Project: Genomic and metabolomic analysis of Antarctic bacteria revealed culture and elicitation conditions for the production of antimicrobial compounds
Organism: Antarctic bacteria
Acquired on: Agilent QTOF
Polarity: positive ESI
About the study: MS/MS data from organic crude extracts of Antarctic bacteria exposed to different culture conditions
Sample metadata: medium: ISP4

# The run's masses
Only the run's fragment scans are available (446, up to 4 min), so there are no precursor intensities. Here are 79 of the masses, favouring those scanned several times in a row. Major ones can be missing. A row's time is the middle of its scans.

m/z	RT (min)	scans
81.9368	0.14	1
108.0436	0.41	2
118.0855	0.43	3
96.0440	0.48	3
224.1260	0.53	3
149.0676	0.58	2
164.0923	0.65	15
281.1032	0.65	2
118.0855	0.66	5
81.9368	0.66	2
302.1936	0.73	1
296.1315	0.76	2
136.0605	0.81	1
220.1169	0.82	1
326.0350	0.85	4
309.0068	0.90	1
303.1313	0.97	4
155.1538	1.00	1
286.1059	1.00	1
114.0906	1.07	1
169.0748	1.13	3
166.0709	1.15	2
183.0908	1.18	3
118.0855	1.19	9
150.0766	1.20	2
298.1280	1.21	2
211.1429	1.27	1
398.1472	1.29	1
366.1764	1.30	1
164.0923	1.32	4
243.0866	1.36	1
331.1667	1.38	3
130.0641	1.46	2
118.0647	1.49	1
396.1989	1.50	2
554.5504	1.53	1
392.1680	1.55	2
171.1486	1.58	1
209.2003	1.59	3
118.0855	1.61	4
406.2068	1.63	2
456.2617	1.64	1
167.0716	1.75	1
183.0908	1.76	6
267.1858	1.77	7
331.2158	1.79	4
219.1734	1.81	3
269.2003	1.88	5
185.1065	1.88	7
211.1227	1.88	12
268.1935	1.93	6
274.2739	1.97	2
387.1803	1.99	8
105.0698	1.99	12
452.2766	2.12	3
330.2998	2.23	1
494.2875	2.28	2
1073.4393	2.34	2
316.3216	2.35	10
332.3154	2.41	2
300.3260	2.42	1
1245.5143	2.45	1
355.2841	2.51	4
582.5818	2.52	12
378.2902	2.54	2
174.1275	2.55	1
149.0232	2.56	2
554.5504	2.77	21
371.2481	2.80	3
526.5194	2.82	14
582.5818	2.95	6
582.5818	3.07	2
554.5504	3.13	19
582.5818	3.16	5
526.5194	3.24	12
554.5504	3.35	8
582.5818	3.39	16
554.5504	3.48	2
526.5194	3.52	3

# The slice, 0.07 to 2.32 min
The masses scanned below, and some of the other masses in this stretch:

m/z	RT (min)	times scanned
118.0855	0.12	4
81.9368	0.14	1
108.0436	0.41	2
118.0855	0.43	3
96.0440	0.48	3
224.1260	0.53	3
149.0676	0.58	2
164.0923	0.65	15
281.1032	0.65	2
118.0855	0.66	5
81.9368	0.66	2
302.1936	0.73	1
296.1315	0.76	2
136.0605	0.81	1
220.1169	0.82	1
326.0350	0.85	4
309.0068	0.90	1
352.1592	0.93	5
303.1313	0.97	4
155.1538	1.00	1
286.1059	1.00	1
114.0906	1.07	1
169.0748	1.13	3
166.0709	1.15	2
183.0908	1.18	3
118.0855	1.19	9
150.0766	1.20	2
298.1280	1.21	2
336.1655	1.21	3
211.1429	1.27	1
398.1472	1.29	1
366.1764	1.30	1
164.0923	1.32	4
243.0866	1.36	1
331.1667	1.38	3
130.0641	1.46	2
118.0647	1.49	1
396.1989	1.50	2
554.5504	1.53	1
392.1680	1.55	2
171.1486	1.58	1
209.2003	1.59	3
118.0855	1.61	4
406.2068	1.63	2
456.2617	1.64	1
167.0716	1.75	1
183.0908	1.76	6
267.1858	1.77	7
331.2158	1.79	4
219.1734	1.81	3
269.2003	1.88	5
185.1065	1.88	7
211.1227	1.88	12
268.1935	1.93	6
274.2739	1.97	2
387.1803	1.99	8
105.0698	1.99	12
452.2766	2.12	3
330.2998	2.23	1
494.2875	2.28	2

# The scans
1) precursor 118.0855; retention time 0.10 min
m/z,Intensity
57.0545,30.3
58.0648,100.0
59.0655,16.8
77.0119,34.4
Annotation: Ion formula C5H12NO2+; adduct and structure open. Confidence 1.00.
Peak assignments: 58.0648: C3H8N+ (C2H4O2 lost)

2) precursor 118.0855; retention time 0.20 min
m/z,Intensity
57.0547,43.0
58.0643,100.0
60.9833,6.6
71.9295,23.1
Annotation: Ion formula C5H12NO2+; adduct and structure open. Confidence 1.00.
Peak assignments: 58.0643: C3H8N+ (C2H4O2 lost)

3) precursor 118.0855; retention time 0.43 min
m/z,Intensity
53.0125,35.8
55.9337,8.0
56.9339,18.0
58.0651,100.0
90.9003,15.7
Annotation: Ion formula C5H12NO2+; adduct and structure open. Confidence 0.98.
Peak assignments: 58.0651: C3H8N+ (C2H4O2 lost)

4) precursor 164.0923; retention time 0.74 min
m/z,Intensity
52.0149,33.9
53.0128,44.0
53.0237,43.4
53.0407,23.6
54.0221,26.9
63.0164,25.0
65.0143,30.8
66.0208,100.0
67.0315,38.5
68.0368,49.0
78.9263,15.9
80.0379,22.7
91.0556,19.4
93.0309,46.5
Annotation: C7H10N5+; most likely C7H9N5 as [M+H]+. No structure assigned. Confidence 0.91.
Candidates for C7H9N5 [M+H]+, with the chance of each: 6-dimethylaminopurine, CN(C)c1ncnc2nc[nH]c12, p=16%; not listed, p=84%
Peak assignments: 53.0128: C2HN2+; 65.0143: C3HN2+ (C4H9N3 lost)

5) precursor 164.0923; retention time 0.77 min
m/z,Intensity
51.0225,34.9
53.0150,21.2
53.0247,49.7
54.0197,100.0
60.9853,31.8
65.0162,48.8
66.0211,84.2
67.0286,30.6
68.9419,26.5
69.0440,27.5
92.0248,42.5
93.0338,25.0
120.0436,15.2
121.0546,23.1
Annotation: C7H10N5+; most likely C7H9N5 as [M+H]+. No structure assigned. Confidence 0.94.
Candidates for C7H9N5 [M+H]+, with the chance of each: 6-dimethylaminopurine, CN(C)c1ncnc2nc[nH]c12, p=17%; not listed, p=83%
Peak assignments: 51.0225: C4H3+; 67.0286: C3H3N2+ (C4H7N3 lost); 69.0440: C3H5N2+ (C4H5N3 lost); 92.0248: C4H2N3+ (C3H8N2 lost)

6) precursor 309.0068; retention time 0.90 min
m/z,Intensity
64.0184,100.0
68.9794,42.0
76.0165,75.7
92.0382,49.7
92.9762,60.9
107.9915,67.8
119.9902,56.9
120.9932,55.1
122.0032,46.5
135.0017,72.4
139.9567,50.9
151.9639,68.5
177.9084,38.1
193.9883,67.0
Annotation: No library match. No formula scored well. By mass alone: 64.0184 C4H2N+.

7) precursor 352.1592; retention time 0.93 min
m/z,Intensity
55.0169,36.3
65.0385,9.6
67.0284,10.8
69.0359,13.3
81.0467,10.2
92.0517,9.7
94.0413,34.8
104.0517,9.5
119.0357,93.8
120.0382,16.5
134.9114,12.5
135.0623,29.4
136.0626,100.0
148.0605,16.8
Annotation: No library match. No formula scored well. By mass alone: 67.0284 C3H3N2+, 65.0385 C5H5+, 55.0169 C3H3O+.

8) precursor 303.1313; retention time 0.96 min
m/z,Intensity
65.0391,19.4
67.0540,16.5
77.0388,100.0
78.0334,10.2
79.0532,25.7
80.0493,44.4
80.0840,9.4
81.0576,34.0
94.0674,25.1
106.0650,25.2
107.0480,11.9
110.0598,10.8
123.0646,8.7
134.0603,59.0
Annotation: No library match. Ranked ion formulas (unconfirmed): C16H19N2O4+ 0.25. By mass alone: 106.0650 C7H8N+, 77.0388 C6H5+, 65.0391 C5H5+.

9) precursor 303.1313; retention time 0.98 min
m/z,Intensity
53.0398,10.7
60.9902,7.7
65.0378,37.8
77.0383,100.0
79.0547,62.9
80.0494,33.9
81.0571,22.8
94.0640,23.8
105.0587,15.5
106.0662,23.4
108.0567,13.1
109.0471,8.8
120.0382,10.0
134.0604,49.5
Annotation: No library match. No formula scored well. By mass alone: 80.0494 C5H6N+, 79.0547 C6H7+, 53.0398 C4H5+.

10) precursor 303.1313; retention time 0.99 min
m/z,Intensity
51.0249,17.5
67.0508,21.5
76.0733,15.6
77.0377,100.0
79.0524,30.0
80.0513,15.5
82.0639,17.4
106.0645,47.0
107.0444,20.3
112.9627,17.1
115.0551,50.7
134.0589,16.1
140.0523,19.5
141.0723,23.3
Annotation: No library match. No formula scored well.

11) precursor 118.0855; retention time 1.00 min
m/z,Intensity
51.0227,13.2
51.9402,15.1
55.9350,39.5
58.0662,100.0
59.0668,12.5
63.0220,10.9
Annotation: Ion formula C5H12NO2+; adduct and structure open. Confidence 0.97.
Peak assignments: 51.0227: C4H3+; 58.0662: C3H8N+ (C2H4O2 lost)

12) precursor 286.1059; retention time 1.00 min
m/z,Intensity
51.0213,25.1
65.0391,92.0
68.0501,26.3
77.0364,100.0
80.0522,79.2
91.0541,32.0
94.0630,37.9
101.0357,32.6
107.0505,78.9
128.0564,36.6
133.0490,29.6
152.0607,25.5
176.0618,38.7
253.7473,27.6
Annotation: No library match. No formula scored well. By mass alone: 91.0541 C7H7+, 68.0501 C4H6N+, 65.0391 C5H5+.

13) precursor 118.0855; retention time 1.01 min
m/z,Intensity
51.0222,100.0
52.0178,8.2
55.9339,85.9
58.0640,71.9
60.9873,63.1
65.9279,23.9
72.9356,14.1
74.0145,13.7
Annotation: Ion formula C5H12NO2+; adduct and structure open. A better scan would help confirm this. Some main peaks are unassigned, so the spectrum may be mixed.

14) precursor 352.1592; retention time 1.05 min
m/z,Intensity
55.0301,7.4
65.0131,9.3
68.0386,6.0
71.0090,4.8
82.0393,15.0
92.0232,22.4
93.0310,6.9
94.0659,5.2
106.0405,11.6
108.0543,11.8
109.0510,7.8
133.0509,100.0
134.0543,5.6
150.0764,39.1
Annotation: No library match. Ranked ion formulas (unconfirmed): C15H22N5O5+ 0.09. By mass alone: 94.0659 C6H8N+, 55.0301 C2H3N2+.

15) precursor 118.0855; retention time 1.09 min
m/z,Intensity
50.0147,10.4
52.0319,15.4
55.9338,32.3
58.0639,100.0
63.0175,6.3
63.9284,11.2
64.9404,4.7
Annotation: Ion formula C5H12NO2+; adduct and structure open. Confidence 0.97. Likely class: Carboxylic acids and derivatives.
Peak assignments: 58.0639: C3H8N+ (C2H4O2 lost)

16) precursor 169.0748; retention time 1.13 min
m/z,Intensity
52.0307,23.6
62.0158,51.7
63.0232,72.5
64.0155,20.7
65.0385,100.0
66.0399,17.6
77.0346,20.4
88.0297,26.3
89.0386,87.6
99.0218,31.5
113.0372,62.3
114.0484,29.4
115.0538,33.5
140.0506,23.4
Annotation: Tentatively Norharman, c1ccc2c(c1)[nH]c1cnccc12 (C11H8N2, [M+H]+). Confidence 0.51.
Candidates for C11H8N2 [M+H]+, with the chance of each: Norharman, c1ccc2c(c1)[nH]c1cnccc12, p=51%; C1=Cc2c[nH]c3cccc(c23)C=N1, p=4%; not listed, p=45%
Peak assignments: 63.0232: C5H3+; 65.0385: C5H5+; 89.0386: C7H5+ (C4H4N2 lost); 113.0372: C9H5+ (C2H4N2 lost); 115.0538: C9H7+ (C2H2N2 lost); 140.0506: C10H6N+ (CH3N lost)

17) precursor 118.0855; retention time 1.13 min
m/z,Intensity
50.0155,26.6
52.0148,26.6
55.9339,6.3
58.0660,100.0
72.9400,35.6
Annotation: Ion formula C5H12NO2+; adduct and structure open. Confidence 0.97.
Peak assignments: 58.0660: C3H8N+ (C2H4O2 lost)

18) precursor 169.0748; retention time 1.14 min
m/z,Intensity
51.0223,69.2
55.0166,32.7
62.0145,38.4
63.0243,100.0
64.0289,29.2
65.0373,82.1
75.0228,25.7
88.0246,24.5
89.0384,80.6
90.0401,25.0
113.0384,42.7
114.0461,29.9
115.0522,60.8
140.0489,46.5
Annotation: Tentatively Norharman, c1ccc2c(c1)[nH]c1cnccc12 (C11H8N2, [M+H]+). Confidence 0.52.
Candidates for C11H8N2 [M+H]+, with the chance of each: Norharman, c1ccc2c(c1)[nH]c1cnccc12, p=52%; C1=Cc2c[nH]c3cccc(c23)C=N1, p=4%; not listed, p=44%
Peak assignments: 51.0223: C4H3+; 63.0243: C5H3+; 65.0373: C5H5+; 89.0384: C7H5+ (C4H4N2 lost); 113.0384: C9H5+ (C2H4N2 lost); 115.0522: C9H7+ (C2H2N2 lost); 140.0489: C10H6N+ (CH3N lost)

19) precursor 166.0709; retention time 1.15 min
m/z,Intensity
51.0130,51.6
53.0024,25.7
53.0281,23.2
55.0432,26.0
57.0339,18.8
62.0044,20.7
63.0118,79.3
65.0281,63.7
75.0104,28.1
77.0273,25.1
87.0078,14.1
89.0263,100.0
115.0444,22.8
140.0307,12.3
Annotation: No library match. No formula scored well. By mass alone: 57.0339 C3H5O+.

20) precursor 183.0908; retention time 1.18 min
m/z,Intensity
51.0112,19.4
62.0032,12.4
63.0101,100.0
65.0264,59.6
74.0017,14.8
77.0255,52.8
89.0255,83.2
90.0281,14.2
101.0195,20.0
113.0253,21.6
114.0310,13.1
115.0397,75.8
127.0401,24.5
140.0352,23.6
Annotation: C12H11N2+; most likely C12H10N2 as [M+H]+. No structure assigned. A better scan would help confirm this. Confidence 0.86.
Peak assignments: 62.0032: C4N+

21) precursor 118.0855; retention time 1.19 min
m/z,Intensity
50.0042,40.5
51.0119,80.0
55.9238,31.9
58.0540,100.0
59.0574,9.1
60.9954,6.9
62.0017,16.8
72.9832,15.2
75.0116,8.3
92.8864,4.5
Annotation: Ion formula C5H12NO2+; adduct and structure open. Some main peaks are unassigned, so the spectrum may be mixed.

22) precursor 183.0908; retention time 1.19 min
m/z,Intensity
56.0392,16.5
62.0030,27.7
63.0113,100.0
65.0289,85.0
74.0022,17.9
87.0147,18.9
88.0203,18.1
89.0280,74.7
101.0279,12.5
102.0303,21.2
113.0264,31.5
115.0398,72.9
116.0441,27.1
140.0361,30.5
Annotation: Ion formula C12H11N2+; adduct and structure open. A better scan would help confirm this. Some main peaks are unassigned, so the spectrum may be mixed.

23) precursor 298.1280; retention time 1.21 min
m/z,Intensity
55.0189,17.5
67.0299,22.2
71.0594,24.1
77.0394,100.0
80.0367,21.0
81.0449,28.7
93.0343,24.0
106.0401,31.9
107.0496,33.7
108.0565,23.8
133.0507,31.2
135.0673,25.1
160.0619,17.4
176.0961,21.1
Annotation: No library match. Ranked ion formulas (unconfirmed): C15H16N5O2+ 0.53. The first would be C15H15N5O2 as [M+H]+. Assuming C15H16N5O2+: fragment formulas: 160.0619 C7H6N5+, 133.0507 C6H5N4+, 107.0496 C7H7O+, 106.0401 C5H4N3+, 93.0343 C6H5O+, 81.0449 C4H5N2+, 77.0394 C6H5+, 71.0594 C3H7N2+, 67.0299 C3H3N2+, 55.0189 C3H3O+.

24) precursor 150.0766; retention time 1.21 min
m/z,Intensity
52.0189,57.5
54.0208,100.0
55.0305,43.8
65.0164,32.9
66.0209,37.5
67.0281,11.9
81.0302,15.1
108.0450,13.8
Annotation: Ion formula C6H8N5+; adduct and structure open. Confidence 1.00.
Peak assignments: 52.0189: C3H2N+ (C3H6N4 lost); 55.0305: C2H3N2+ (C4H5N3 lost); 67.0281: C3H3N2+ (C3H5N3 lost)

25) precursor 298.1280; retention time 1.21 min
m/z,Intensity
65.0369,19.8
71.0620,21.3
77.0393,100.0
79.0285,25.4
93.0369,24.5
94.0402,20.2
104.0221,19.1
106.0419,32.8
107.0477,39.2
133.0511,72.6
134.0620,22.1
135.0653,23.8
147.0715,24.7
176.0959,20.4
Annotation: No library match. No formula scored well.

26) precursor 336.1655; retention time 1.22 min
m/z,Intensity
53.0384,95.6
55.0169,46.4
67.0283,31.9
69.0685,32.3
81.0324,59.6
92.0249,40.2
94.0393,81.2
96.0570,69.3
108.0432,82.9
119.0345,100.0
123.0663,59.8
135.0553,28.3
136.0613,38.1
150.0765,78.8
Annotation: Tentative composition C15H22N5O4+. A better scan would help confirm this. Confidence 0.84.
Peak assignments: 53.0384: C4H5+; 55.0169: C3H3O+; 67.0283: C3H3N2+; 69.0685: C5H9+; 81.0324: C5H5O+; 92.0249: C4H2N3+; 94.0393: C4H4N3+; 108.0432: C6H6NO+; 135.0553: C7H7N2O+

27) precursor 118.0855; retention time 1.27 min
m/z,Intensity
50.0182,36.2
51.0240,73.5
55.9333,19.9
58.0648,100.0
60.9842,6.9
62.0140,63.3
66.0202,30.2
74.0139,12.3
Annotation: Tentative composition C5H12NO2+. Confidence 0.67.
Peak assignments: 51.0240: C4H3+; 58.0648: C3H8N+ (C2H4O2 lost)

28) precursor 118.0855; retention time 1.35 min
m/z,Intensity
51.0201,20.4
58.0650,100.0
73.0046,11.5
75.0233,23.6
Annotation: Ion formula C5H12NO2+; adduct and structure open. Confidence 0.98.
Peak assignments: 58.0650: C3H8N+ (C2H4O2 lost)

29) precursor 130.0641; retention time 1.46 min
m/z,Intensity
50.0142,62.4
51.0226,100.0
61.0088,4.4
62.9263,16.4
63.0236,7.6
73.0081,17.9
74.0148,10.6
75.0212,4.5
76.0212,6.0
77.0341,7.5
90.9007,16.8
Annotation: Formula C9H7N, ion [M+H]+. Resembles Quinoline (c1ccc2ncccc2c1) but not peak for peak; possibly an isomer.
Peak assignments: 51.0226: C4H3+ (C5H5N lost); 63.0236: C5H3+ (C4H5N lost)

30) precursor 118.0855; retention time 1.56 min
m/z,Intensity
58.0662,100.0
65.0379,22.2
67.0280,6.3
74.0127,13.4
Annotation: Ion formula C5H12NO2+; adduct and structure open. Confidence 0.98.
Peak assignments: 58.0662: C3H8N+ (C2H4O2 lost); 65.0379: C5H5+ (2 H2O + NH3 lost)

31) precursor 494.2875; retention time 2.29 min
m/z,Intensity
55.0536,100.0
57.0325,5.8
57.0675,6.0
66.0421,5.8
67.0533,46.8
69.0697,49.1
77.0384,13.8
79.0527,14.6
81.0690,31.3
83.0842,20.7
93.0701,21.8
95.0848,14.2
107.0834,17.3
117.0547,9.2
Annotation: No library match. No formula scored well. By mass alone: 93.0701 C7H9+, 83.0842 C6H11+, 69.0697 C5H9+, 57.0325 C3H5O+, 55.0536 C4H7+.

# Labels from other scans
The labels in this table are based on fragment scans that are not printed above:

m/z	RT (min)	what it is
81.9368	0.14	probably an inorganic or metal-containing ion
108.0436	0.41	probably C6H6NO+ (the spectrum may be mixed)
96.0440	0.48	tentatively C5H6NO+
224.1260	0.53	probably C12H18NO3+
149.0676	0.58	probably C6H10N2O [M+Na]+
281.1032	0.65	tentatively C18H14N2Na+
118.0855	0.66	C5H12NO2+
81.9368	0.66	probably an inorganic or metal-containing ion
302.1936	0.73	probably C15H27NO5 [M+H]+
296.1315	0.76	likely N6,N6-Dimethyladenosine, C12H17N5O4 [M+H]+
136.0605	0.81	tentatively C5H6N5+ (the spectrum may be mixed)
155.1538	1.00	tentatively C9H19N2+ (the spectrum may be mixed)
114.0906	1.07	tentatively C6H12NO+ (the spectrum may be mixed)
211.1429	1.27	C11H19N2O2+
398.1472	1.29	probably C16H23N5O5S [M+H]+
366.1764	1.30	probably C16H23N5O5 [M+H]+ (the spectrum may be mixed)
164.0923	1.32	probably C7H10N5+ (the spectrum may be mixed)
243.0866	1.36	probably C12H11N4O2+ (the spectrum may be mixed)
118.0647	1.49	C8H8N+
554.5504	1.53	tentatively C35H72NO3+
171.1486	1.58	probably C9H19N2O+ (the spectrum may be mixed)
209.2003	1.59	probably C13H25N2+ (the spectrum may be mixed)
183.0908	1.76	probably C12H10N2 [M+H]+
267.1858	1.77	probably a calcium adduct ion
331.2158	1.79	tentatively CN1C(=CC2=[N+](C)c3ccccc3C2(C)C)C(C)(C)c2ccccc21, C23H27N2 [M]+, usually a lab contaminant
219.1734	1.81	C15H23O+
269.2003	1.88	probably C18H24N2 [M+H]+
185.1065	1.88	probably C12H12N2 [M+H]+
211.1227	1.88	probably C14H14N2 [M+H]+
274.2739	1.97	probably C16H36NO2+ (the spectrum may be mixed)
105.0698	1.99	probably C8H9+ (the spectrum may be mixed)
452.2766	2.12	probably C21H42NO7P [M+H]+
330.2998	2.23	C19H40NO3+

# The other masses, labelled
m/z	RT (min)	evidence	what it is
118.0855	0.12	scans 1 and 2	C5H12NO2+
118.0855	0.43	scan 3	C5H12NO2+
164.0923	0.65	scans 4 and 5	probably C7H9N5 [M+H]+
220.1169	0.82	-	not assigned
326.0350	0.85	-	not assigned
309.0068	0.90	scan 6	not assigned
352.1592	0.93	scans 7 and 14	not assigned
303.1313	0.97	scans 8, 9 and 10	not assigned
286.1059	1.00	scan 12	not assigned
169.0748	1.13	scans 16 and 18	tentatively Norharman, C11H8N2 [M+H]+
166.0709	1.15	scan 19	not assigned
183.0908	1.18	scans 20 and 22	probably C12H10N2 [M+H]+
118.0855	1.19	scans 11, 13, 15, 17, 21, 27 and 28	C5H12NO2+
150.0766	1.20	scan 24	C6H8N5+
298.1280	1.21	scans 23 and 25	not assigned
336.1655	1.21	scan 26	tentatively C15H22N5O4+
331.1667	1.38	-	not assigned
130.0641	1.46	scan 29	tentatively Quinoline or an isomer, C9H7N [M+H]+
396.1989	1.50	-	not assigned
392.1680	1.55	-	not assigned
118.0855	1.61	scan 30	C5H12NO2+
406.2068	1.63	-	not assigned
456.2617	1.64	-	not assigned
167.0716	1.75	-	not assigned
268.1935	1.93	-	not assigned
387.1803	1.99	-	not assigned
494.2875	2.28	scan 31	not assigned